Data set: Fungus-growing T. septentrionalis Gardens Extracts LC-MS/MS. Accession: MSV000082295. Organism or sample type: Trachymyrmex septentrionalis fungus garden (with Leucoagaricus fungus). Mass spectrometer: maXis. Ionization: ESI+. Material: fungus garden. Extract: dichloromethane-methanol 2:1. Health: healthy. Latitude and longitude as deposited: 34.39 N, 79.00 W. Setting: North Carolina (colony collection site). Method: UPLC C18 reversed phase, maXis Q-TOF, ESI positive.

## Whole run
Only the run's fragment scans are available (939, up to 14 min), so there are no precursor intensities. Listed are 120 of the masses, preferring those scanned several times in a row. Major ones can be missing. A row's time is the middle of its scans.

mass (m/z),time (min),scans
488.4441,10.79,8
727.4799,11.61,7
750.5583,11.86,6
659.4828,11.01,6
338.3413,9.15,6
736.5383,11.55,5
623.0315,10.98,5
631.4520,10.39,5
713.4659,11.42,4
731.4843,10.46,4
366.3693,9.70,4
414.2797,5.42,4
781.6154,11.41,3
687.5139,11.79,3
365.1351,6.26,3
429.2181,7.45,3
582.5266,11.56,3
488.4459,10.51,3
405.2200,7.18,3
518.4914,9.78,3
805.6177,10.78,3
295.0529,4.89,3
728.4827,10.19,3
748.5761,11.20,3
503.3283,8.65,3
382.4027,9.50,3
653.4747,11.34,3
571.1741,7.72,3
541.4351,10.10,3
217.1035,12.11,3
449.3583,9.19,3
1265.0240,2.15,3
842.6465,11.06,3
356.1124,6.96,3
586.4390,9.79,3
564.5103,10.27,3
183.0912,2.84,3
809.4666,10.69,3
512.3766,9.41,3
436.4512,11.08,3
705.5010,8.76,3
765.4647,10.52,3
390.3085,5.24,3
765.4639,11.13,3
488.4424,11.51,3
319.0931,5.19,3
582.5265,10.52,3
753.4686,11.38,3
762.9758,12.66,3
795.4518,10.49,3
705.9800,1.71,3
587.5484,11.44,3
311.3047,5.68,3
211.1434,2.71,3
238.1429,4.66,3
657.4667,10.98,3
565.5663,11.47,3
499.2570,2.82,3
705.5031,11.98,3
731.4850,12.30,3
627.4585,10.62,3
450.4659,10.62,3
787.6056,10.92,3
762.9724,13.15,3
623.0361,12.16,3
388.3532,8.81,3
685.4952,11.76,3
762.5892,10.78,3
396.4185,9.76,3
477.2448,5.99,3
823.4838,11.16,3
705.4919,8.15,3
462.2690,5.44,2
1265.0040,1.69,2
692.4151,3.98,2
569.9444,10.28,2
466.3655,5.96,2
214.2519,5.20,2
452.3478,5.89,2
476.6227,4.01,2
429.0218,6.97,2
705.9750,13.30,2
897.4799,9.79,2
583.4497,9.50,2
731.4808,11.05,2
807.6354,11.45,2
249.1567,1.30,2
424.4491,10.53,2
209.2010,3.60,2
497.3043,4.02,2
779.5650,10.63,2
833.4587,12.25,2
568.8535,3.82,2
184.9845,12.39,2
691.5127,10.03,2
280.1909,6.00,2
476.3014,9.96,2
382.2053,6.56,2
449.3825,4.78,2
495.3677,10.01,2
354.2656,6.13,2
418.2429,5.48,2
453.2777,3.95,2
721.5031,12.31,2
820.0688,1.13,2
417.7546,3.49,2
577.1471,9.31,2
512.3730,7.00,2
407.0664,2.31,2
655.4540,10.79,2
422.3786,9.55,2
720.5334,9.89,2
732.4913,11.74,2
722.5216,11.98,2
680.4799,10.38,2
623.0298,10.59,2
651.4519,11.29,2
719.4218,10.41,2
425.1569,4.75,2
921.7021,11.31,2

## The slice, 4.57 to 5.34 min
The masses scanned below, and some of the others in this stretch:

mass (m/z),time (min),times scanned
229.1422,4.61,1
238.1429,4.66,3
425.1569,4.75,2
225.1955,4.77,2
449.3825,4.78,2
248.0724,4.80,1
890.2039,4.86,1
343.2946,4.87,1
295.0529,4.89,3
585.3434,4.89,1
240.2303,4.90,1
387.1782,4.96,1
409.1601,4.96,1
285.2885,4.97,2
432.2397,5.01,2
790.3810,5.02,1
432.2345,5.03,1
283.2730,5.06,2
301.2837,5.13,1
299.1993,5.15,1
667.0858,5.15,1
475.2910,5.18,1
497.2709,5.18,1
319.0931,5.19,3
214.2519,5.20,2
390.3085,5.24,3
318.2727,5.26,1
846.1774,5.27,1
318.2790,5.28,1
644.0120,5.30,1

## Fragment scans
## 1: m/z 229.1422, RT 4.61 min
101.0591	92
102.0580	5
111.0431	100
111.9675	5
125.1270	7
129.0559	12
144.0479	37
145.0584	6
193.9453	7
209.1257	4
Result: The ion is C12H21O4+. A better scan would help confirm this.
Ranked candidates for C12H20O4 [M+H]+: 1,8-dioxacyclotetradecane-2,7-dione, O=C1CCCCC(=O)OCCCCCCO1 29%; C=CCCCCOC(=O)CCCCC(=O)O (in silico) 5%; 6-cyclohexyloxy-6-oxohexanoic acid, O=C(O)CCCCC(=O)OC1CCCCC1 3%; none of these 63%
Annotated peaks: m/z 101.0591 C5H9O2+; m/z 111.0431 C6H7O2+; m/z 129.0559 C6H9O3+

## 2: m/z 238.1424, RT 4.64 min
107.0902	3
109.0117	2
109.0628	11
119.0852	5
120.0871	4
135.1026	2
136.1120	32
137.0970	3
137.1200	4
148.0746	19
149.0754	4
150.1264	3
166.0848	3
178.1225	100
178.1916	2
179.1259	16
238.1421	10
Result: Likely formula C13H19NO3 ([M+H]+, ion C13H20NO3+).
Annotated peaks: m/z 119.0852 C9H11+; m/z 136.1120 C9H14N+; m/z 148.0746 C9H10NO+; m/z 178.1225 C11H16NO+; m/z 238.1421 precursor

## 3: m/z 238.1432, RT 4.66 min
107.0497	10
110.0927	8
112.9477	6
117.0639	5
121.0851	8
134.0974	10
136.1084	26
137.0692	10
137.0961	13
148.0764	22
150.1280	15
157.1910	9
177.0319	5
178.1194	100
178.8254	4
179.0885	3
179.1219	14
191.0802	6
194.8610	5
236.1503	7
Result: The ion is C13H20NO3+. A better scan would help confirm this. Much of the strong signal is not assigned to this ion.

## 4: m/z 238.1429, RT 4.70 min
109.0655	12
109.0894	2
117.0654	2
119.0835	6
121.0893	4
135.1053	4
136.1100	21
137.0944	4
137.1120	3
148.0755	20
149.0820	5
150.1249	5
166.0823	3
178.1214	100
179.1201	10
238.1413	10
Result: Likely formula C13H19NO3 ([M+H]+, ion C13H20NO3+).

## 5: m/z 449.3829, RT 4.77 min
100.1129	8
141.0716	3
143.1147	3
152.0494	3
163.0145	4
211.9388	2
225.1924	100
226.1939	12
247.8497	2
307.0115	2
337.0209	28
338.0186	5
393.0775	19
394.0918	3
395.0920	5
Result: Best ion formula, uncertain: C26H49N4O2+. This ion alone may not settle the call. Much of the strong signal is not assigned to this ion.

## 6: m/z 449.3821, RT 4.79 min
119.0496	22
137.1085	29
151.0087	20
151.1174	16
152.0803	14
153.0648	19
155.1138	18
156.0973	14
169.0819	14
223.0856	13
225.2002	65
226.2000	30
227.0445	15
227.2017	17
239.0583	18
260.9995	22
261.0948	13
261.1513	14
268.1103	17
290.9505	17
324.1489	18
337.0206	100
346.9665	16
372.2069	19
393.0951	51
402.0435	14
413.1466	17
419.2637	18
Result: Small ions: 137.1085 C8H13N2+. Formula: undetermined. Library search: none.

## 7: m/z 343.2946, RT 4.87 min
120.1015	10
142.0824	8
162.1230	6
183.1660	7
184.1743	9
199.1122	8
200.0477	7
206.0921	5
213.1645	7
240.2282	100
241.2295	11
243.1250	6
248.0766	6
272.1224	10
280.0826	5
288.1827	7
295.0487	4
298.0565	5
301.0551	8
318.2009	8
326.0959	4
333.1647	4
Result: Best ion formula, uncertain: C19H39N2O3+. Much of the strong signal is not assigned to this ion.

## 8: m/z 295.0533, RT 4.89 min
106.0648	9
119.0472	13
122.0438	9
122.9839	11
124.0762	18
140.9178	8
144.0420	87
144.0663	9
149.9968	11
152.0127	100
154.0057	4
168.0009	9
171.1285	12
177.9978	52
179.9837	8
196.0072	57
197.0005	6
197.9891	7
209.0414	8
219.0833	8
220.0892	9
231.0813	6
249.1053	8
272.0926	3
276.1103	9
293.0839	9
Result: Small ions: 144.0663 C6H10NO3+. Formula: undetermined. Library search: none.

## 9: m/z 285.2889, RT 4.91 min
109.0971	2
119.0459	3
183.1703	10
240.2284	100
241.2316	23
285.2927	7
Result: Best ion formula, uncertain: C17H37N2O+. A better scan would help confirm this. Much of the strong signal is not assigned to this ion.

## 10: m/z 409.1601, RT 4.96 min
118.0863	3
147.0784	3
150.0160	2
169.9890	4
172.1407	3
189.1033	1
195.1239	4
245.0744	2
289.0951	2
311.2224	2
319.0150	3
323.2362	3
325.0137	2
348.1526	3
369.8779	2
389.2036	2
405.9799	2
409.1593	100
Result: The ion is C22H26NaO6+. This ion alone may not settle the call.

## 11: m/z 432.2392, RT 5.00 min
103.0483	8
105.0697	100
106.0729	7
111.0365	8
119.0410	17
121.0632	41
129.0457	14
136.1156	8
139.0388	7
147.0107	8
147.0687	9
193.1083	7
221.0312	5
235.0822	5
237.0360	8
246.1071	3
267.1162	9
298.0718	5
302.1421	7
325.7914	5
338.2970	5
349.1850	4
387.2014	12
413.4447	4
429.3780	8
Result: Likely formula C24H30O6 ([M+NH4]+, ion C24H34NO6+). A better scan would help confirm this.
Annotated peaks: m/z 105.0697 C8H9+; m/z 139.0388 C7H7O3+; m/z 193.1083 C8H17O5+; m/z 387.2014 C22H29NO5+•

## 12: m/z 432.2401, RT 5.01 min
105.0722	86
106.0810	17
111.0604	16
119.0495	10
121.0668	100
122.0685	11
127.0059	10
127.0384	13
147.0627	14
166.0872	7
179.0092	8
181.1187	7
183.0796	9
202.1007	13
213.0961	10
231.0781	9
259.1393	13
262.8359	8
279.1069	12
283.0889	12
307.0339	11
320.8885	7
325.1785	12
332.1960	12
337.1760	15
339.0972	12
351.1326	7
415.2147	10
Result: The ion is C24H34NO6+. A better scan would help confirm this. Much of the strong signal is not assigned to this ion.

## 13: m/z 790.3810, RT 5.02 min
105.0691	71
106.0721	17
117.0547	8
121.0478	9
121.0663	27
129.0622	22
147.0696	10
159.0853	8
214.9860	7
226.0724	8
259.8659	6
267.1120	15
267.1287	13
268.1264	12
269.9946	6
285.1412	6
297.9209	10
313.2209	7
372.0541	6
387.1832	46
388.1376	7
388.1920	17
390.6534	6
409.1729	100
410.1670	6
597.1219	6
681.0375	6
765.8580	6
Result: Best ion formula, uncertain: C44H56NO12+. This ion alone may not settle the call.
Annotated peaks: m/z 105.0691 C8H9+; m/z 117.0547 C5H9O3+; m/z 226.0724 C10H12NO5+; m/z 267.1120 C13H17NO5+•; m/z 268.1264 C21H16+•; m/z 372.0541 C14H14NO11+; m/z 388.1376 C20H22NO7+; m/z 388.1920 C25H26NO3+; m/z 409.1729 C17H29O11+; m/z 410.1670 C16H28NO11+

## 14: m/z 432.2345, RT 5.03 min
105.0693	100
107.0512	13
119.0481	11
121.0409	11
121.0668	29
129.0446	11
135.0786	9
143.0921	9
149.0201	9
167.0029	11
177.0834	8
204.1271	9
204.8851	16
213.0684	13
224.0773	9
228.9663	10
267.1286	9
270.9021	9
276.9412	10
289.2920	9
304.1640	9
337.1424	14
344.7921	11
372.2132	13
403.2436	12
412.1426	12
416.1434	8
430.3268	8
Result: Best ion formula, uncertain: C24H34NO6+. A better scan would help confirm this. Much of the strong signal is not assigned to this ion.

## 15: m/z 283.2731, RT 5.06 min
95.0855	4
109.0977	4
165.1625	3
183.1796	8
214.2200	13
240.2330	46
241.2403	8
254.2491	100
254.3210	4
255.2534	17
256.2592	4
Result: Formula candidates: C17H35N2O+ 0.22. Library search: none.

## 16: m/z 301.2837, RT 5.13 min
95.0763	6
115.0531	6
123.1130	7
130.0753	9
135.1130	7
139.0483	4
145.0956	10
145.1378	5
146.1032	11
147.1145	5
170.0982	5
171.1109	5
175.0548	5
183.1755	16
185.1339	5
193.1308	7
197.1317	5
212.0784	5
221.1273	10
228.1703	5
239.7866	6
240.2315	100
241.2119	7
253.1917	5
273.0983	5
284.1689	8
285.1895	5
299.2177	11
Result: Tentatively lauramidopropyl dimethylamine oxide, CCCCCCCCCCCC(=O)NCCC[N+](C)(C)[O-] or a related isomer (C17H36N2O2, [M+H]+). A better scan would help confirm this.
Annotated peaks: m/z 135.1130 C5H15N2O2+; m/z 183.1755 C12H23O+; m/z 240.2315 C15H30NO+

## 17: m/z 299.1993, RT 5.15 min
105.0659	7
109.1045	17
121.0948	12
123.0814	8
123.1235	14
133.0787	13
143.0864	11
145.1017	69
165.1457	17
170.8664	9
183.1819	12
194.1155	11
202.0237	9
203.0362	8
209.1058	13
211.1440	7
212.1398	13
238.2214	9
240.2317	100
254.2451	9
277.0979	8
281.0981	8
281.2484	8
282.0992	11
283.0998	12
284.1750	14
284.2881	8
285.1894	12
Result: Best ion formula, uncertain: C20H27O2+. A better scan would help confirm this. Much of the strong signal is not assigned to this ion.

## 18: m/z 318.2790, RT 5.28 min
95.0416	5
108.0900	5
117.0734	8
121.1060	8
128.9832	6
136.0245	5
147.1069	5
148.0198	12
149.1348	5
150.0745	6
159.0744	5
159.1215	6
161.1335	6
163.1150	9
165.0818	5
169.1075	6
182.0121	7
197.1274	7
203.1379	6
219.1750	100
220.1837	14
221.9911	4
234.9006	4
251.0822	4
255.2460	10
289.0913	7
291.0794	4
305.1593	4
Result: The ion is C21H36NO+.
Annotated peaks: m/z 161.1335 C12H17+; m/z 219.1750 C15H23O+; m/z 220.1837 C15H24O+•

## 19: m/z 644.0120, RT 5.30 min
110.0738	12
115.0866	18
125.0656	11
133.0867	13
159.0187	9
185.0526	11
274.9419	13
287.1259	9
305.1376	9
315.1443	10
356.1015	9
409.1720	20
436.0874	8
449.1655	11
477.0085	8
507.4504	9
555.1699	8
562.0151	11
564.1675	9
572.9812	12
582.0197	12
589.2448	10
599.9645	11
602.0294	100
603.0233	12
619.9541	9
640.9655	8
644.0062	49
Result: Small ions: 133.0867 C6H13O3+, 115.0866 C5H11N2O+. Formula: undetermined. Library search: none.

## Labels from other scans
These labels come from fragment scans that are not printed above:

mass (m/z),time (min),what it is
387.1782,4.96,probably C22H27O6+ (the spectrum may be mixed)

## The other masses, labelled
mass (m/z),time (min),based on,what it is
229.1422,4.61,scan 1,probably C12H21O4+
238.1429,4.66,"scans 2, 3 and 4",probably C13H19NO3 [M+H]+
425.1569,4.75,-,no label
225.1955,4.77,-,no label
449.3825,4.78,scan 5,tentatively C26H49N4O2+ (the spectrum may be mixed)
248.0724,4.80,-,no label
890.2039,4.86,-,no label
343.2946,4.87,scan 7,tentatively C19H39N2O3+ (the spectrum may be mixed)
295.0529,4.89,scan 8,no label
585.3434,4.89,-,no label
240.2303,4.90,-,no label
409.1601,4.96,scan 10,probably C22H26NaO6+
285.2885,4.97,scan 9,tentatively C17H37N2O+ (the spectrum may be mixed)
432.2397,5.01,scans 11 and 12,probably C24H30O6 [M+NH4]+
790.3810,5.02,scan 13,tentatively C44H56NO12+
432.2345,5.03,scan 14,tentatively C24H34NO6+ (the spectrum may be mixed)
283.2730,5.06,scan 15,no label
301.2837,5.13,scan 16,"tentatively lauramidopropyl dimethylamine oxide or an isomer, C17H36N2O2 [M+H]+, usually a lab contaminant"
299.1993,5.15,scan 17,tentatively C20H27O2+ (the spectrum may be mixed)
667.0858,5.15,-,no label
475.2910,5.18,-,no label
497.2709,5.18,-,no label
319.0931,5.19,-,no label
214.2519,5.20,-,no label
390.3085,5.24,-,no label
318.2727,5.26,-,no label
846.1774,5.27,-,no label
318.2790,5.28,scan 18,C21H36NO+
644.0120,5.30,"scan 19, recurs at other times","no label (perhaps background, or a peak's tail)"